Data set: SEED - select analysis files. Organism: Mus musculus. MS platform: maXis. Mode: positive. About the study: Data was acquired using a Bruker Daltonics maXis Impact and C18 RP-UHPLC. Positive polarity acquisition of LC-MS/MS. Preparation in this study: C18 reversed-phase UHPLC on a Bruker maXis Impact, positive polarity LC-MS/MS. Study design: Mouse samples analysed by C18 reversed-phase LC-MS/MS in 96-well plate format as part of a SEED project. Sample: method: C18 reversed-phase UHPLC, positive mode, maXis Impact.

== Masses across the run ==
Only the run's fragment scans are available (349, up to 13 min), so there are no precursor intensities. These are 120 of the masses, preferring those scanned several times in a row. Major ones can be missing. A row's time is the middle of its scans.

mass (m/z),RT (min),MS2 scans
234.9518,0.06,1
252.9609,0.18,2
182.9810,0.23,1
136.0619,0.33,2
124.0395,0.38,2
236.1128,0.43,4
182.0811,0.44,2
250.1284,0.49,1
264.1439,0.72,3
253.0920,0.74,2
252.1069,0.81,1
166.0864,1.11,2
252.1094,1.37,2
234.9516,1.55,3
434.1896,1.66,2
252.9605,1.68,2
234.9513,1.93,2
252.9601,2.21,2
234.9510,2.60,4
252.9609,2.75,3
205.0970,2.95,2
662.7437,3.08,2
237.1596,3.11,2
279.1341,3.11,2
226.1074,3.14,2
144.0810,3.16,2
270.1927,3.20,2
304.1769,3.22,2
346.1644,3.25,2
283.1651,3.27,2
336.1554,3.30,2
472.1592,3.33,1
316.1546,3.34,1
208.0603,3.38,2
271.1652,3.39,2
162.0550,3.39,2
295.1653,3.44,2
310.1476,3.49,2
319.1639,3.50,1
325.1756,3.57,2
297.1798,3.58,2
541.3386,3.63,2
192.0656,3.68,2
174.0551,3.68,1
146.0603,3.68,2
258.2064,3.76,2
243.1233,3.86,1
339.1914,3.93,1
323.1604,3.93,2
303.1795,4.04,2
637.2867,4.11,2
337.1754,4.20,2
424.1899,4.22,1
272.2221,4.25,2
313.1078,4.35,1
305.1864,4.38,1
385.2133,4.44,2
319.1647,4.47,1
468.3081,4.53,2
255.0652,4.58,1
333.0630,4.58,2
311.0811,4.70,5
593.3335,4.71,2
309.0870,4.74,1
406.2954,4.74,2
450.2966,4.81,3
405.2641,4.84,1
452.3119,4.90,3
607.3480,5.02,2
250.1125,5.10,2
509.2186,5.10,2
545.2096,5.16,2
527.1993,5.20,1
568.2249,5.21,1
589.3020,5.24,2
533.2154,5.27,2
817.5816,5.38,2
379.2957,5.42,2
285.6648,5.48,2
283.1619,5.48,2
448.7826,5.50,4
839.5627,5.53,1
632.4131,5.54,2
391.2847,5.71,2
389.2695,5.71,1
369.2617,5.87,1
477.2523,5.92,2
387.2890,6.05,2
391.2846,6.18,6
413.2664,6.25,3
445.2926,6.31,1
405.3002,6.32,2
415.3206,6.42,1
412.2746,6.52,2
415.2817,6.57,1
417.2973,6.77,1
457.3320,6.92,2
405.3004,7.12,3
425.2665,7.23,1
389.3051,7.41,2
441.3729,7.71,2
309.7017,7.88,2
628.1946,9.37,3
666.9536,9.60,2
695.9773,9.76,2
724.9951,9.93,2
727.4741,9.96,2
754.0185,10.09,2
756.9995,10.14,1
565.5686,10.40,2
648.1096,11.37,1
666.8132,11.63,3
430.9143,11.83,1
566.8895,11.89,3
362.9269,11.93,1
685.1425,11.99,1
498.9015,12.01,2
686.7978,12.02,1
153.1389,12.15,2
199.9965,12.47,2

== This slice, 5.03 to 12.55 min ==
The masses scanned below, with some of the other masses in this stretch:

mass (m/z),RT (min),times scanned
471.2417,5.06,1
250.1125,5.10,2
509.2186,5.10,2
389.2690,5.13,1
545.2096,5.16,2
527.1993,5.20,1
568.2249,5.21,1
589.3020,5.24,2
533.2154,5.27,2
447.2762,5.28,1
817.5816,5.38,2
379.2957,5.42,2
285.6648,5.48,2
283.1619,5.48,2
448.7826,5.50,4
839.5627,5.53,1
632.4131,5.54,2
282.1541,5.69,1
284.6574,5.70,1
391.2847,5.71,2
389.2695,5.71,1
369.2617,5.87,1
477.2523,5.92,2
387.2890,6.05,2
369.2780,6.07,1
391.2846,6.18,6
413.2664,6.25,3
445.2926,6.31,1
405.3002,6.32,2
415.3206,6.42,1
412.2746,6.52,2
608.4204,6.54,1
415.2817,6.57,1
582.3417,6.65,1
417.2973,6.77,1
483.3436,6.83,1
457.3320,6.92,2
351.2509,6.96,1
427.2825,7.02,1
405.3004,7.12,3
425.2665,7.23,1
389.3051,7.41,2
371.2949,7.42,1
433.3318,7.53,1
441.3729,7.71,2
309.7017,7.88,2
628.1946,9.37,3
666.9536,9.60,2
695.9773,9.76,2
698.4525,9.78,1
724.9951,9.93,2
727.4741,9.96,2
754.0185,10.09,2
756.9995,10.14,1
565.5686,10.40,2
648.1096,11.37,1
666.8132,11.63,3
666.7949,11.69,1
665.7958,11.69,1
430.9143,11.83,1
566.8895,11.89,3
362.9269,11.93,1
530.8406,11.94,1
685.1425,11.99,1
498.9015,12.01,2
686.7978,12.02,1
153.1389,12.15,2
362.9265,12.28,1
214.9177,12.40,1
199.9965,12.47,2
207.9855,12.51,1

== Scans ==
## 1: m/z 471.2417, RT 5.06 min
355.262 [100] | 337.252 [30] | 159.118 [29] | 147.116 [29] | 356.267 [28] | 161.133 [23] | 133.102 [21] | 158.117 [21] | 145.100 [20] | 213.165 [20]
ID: Fragments with one fitting formula: 161.133 C12H17+, 159.118 C12H15+, 147.116 C11H15+, 133.102 C10H13+. No confident formula. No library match.

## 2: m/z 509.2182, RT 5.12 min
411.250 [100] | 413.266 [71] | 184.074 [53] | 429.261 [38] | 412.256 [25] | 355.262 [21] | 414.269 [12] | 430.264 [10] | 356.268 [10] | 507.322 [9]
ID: Mass differences fit SO3 to 429.261. Formula candidates: C24H38NaO8S+, score 0.16. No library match. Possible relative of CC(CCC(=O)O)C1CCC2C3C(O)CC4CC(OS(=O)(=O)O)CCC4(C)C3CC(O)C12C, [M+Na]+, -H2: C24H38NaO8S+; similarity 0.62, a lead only.

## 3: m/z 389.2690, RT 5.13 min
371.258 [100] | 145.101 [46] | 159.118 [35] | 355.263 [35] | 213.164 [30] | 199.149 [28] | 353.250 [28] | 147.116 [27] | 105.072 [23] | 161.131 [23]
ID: [M+H-2H2O]+ of C24H40O6; a weak lead is alpha-Phocaecholic acid, CC(CC(O)C(=O)O)C1CCC2C3C(O)CC4CC(O)CCC4(C)C3CC(O)C12C or something close to it. Estimated probability 0.50. Class: Steroids and steroid derivatives.
Peak assignments: 371.258 C24H35O3+; 213.164 C16H21+; 199.149 C15H19+; 159.118 C12H15+; 145.101 C11H13+
Possible structures for C24H40O6 [M+H-2H2O]+ (probability): alpha-Phocaecholic acid, CC(CC(O)C(=O)O)C1CCC2C3C(O)CC4CC(O)CCC4(C)C3CC(O)C12C, p=26%; other, p=74%

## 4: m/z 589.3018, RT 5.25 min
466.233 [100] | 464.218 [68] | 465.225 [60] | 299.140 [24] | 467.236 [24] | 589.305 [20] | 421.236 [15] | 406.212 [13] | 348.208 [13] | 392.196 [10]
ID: Ion C33H41N4O6+, likely [M+H]+ of C33H40N4O6; structure open. Estimated probability 0.85. Class: Tetrapyrroles and derivatives.
Peak assignments: 589.305 C33H41N4O6+ precursor; 466.233 C26H32N3O5+; 465.225 C26H31N3O5+•; 464.218 C26H30N3O5+; 421.236 C22H33N2O6+; 406.212 C24H28N3O3+; 392.196 C23H26N3O3+; 348.208 C22H26N3O+; 299.140 C17H19N2O3+
Possible structures for C33H40N4O6 [M+H]+ (probability): CC=C1C(=CC2=NC(=Cc3[nH]c(CC4NC(=O)C(CC)=C4C)c(C)c3CCC(=O)O)C(CCC(=O)O)=C2C)NC(=O)C1C (in silico), p=13%; other, p=87%

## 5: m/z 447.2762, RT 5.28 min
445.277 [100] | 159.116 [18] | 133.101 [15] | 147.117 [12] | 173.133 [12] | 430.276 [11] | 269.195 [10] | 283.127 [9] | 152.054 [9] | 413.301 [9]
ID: Fragments with one fitting formula: 173.133 C13H17+, 147.117 C11H15+, 133.101 C10H13+. No confident formula. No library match.

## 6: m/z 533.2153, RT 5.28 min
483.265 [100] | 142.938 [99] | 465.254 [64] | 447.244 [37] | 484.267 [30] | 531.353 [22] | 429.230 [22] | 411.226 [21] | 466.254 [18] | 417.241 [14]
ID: No confident formula. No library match.

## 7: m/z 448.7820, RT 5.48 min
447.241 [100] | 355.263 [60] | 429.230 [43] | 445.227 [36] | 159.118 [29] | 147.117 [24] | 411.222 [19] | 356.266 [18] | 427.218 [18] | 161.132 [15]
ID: Fragments with one fitting formula: 147.117 C11H15+. No confident formula. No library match.

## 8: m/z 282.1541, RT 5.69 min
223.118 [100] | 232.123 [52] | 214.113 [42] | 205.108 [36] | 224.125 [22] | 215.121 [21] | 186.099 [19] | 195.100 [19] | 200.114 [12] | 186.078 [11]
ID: No confident formula. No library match.

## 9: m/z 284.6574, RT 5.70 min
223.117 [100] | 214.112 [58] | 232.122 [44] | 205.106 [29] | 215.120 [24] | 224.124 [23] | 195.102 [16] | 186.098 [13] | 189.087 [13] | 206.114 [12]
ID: No confident formula. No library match.

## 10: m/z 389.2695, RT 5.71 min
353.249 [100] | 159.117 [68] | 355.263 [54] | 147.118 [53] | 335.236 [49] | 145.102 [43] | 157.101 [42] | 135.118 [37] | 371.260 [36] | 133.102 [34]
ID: Composition C24H37O4+; not identified further. Estimated probability 1.00. Class: Steroids and steroid derivatives.
Peak assignments: 371.260 C24H35O3+; 353.249 C24H33O2+; 335.236 C24H31O+; 159.117 C12H15+; 157.101 C12H13+; 147.118 C11H15+; 145.102 C11H13+; 133.102 C10H13+
Possible structures (probability): 3,12-Diketocholanic acid, CC(CCC(=O)O)C1CCC2C3CCC4CC(=O)CCC4(C)C3CC(=O)C12C as [M+H]+, p=27%; CC(CCC(=O)O)C1CCC2C3C(=O)C(O)C4CC(O)CCC4(C)C3CCC12C as [M+H-H2O]+, p=6%; 7-Ketodeoxycholic acid, CC(CCC(=O)O)C1CCC2C3C(=O)CC4CC(O)CCC4(C)C3CC(O)C12C as [M+H-H2O]+, p=4%; 3,7-Diketocholanic acid, CC(CCC(=O)O)C1CCC2C3C(=O)CC4CC(=O)CCC4(C)C3CCC12C as [M+H]+, p=3%; CC(CCC(=O)O)C1CCC2C3C(=O)CC4CC(O)CCC4(C)C3C(O)CC12C as [M+H-H2O]+, p=3%; other, p=57%

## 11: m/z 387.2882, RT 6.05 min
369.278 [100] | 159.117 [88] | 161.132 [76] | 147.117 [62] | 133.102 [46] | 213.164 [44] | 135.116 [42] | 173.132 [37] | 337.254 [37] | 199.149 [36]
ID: Likely COC(=O)CCC(C)C1CCC2C3C(O)C(O)C4CC(O)CCC4(C)C3CCC12C or a close isomer (C25H42O5, [M+H-2H2O]+). Estimated probability 0.84. Class: Steroids and steroid derivatives.
Peak assignments: 369.278 C25H37O2+; 337.254 C24H33O+; 213.164 C16H21+; 199.149 C15H19+; 173.132 C13H17+; 161.132 C12H17+; 159.117 C12H15+; 147.117 C11H15+; 135.116 C10H15+; 133.102 C10H13+
Possible structures (probability): COC(=O)CCC(C)C1CCC2C3C(O)C(O)C4CC(O)CCC4(C)C3CCC12C as [M+H-2H2O]+, p=23%; COC(=O)CCC(C)C1CCC2C3C(O)CC4(O)CC(O)CCC4(C)C3CCC12C as [M+H-2H2O]+, p=8%; COC(=O)CCC(C)C1CCC2C3CC(=O)C4CC(O)CCC4(C)C3CCC12C as [M+H-H2O]+, p=4%; other, p=65%

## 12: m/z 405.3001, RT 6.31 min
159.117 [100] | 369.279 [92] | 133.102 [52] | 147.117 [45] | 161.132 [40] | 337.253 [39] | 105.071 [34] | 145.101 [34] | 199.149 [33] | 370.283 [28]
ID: Ion C25H41O4+, likely [M+H]+ of C25H40O4; structure open. Estimated probability 0.96. Class: Steroids and steroid derivatives.
Peak assignments: 369.279 C25H37O2+; 337.253 C24H33O+; 199.149 C15H19+; 161.132 C12H17+; 159.117 C12H15+; 147.117 C11H15+; 145.101 C11H13+; 133.102 C10H13+; 105.071 C8H9+
Possible structures for C25H40O4 [M+H]+ (probability): COC(=O)CCC(C)C1CCC2C3C(=O)CC4CC(O)CCC4(C)C3CCC12C, p=24%; COC(=O)CCC(C)C1CCC2C3CC(=O)C4CC(O)CCC4(C)C3CCC12C, p=8%; other, p=68%

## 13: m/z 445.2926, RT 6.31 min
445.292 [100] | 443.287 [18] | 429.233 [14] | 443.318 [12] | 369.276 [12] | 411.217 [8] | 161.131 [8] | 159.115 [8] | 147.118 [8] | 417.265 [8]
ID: Fragments with one fitting formula: 147.118 C11H15+. No confident formula. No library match.

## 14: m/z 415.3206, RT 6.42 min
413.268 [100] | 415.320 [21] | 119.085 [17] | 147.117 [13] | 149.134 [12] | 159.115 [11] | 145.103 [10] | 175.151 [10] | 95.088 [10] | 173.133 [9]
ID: Composition C27H43O3+; not identified further. Some main peaks are unassigned, so the spectrum may be mixed.

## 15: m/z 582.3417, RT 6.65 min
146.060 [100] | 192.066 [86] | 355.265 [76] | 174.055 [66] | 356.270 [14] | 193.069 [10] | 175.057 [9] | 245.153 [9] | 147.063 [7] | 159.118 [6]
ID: Ion C34H48NO7+, likely [M+H]+ of C34H47NO7; structure open. A better scan would help confirm this. Estimated probability 0.80.
Peak assignments: 355.265 C24H35O2+; 192.066 C10H10NO3+; 174.055 C10H8NO2+; 159.118 C12H15+; 146.060 C9H8NO+
Possible structures for C34H47NO7 [M+H]+ (probability): CC(CCC(=O)O)C1CCC2C3C(O)CC4CC(OC(=O)CC5C(=O)Nc6ccccc65)CCC4(C)C3CC(O)C12C (in silico), p=16%; other, p=84%

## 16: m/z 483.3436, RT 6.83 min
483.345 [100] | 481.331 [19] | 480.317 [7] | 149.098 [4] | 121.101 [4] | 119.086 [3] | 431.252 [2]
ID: Fragments with one fitting formula: 121.101 C9H13+, 119.086 C9H11+. No confident formula. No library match.

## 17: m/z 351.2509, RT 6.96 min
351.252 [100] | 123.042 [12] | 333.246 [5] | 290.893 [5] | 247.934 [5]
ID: Tentative composition C19H36NaO4+. This ion alone may not settle the call.

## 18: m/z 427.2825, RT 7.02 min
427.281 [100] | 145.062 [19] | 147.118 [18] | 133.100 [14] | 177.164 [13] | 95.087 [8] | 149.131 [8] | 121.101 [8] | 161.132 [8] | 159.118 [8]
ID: Tentative composition C25H40NaO4+. Estimated probability 0.52.
Peak assignments: 177.164 C13H21+; 161.132 C12H17+; 159.118 C12H15+; 147.118 C11H15+; 121.101 C9H13+; 95.087 C7H11+

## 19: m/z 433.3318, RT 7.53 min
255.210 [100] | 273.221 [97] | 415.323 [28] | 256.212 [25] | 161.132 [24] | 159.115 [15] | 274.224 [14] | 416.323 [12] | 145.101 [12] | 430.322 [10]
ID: [M+H]+ of C27H44O4; a weak lead is Barbourgenin, CC1C2C(CC3C4CCC5CC(O)CCC5(C)C4CCC32C)OC12CCC(CO)CO2 or something close to it. Estimated probability 0.50.
Peak assignments: 415.323 C27H43O3+; 273.221 C19H29O+; 255.210 C19H27+; 145.101 C11H13+

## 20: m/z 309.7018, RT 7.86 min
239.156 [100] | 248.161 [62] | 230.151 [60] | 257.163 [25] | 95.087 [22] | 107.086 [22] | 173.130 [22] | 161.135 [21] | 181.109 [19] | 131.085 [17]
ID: Fragments with one fitting formula: 107.086 C8H11+. No confident formula. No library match.

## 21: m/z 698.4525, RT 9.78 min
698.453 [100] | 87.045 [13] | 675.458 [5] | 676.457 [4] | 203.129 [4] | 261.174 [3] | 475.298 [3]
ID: Likely siloxane background ion. A better scan would help confirm this. Estimated probability 0.93.

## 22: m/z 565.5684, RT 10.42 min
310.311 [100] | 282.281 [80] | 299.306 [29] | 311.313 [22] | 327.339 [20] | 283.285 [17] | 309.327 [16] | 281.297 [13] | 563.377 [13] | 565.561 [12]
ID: Likely N-[2-(hexadecanoylamino)ethyl]octadecanamide, CCCCCCCCCCCCCCCCCC(=O)NCCNC(=O)CCCCCCCCCCCCCCC or a close isomer (C36H72N2O2, [M+H]+). Estimated probability 0.73. Class: Fatty Acyls.
Peak assignments: 327.339 C20H43N2O+; 310.311 C20H40NO+; 309.327 C20H41N2+; 299.306 C18H39N2O+; 282.281 C18H36NO+

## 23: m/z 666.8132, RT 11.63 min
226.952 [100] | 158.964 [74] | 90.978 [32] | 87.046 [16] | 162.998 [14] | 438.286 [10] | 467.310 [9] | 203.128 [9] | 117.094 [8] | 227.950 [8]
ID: Likely inorganic or metal-containing ion. Estimated probability 0.80.

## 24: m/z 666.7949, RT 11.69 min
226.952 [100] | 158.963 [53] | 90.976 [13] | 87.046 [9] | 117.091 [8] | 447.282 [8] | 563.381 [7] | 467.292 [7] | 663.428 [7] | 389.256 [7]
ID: Likely inorganic or metal-containing ion. Estimated probability 0.80.

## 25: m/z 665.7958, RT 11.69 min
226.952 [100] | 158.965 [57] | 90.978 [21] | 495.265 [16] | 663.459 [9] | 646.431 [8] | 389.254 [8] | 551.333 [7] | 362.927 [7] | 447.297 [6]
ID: Likely inorganic or metal-containing ion. Estimated probability 0.80.

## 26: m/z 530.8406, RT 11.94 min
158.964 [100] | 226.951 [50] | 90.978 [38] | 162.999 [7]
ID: Reads as salt cluster ion (C5H9O12Cl2Na7K+). Estimated probability 0.85.

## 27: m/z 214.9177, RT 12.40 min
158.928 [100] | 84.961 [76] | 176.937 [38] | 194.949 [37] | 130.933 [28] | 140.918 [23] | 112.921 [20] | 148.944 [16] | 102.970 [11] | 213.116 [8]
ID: Likely inorganic or metal-containing ion. Estimated probability 0.80.

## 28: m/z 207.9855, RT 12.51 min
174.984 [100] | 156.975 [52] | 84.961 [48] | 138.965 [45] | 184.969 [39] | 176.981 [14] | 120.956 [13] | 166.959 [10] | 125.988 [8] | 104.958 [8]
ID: Likely inorganic or metal-containing ion. Estimated probability 0.80.

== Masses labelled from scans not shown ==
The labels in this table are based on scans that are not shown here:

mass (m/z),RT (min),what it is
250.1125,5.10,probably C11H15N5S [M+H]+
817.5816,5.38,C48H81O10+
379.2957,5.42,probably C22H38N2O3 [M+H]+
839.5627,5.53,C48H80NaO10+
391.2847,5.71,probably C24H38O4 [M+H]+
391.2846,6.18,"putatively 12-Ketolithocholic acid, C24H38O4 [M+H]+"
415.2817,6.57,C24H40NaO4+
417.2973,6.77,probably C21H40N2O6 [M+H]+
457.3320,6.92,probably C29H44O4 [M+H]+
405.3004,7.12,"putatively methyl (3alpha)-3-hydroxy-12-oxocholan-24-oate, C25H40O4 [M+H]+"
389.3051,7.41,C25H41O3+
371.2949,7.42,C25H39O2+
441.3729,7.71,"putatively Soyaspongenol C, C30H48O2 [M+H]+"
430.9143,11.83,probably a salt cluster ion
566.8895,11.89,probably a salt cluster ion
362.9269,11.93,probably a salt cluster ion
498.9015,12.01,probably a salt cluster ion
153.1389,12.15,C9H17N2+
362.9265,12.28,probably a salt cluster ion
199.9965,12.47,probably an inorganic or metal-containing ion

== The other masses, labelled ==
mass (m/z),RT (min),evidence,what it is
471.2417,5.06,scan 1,unknown
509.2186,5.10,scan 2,unknown
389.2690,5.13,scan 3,"tentatively alpha-Phocaecholic acid or an isomer, C24H40O6 [M+H-2H2O]+"
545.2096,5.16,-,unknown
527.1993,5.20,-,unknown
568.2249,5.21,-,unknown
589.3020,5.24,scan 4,probably C33H40N4O6 [M+H]+
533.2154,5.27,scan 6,unknown
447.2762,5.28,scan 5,unknown
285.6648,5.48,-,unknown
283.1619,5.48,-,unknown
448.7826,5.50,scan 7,unknown
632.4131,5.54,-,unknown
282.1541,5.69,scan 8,unknown
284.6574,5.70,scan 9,unknown
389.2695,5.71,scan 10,C24H37O4+
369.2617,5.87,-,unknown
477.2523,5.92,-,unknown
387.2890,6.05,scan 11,"likely COC(=O)CCC(C)C1CCC2C3C(O)C(O)C4CC(O)CCC4(C)C3CCC12C or an isomer, C25H42O5 [M+H-2H2O]+"
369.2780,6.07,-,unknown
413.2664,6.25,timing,probably [M+Na]+ of the molecule that gives 391.2846 (putatively 12-Ketolithocholic acid)
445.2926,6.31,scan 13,unknown
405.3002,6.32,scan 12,probably C25H40O4 [M+H]+
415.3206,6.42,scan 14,probably C27H43O3+ (the spectrum may be mixed)
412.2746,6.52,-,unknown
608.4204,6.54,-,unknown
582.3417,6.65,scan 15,probably C34H47NO7 [M+H]+
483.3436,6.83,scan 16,unknown
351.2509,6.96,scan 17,tentatively C19H36NaO4+
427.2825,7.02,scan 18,tentatively C25H40NaO4+
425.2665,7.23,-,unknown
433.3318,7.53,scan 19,"tentatively Barbourgenin or an isomer, C27H44O4 [M+H]+"
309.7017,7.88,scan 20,unknown
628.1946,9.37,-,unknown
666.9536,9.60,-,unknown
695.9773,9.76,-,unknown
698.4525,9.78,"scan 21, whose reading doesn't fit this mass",unknown
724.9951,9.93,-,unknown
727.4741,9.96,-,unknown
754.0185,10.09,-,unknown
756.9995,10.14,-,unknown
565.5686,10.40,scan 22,"likely N-[2-(hexadecanoylamino)ethyl]octadecanamide or an isomer, C36H72N2O2 [M+H]+, usually a lab contaminant"
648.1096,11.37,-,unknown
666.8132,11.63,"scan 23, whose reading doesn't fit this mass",unknown
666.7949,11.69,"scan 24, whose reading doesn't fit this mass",unknown
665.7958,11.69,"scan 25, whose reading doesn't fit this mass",unknown
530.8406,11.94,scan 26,probably a salt cluster ion
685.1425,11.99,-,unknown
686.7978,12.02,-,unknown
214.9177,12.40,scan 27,probably an inorganic or metal-containing ion
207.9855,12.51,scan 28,probably an inorganic or metal-containing ion

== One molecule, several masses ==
- At 6.18 min, 2 masses probably come from one molecule, putatively 12-Ketolithocholic acid (C24H38O4): 391.2846 [M+H]+ and 413.2664 [M+Na]+.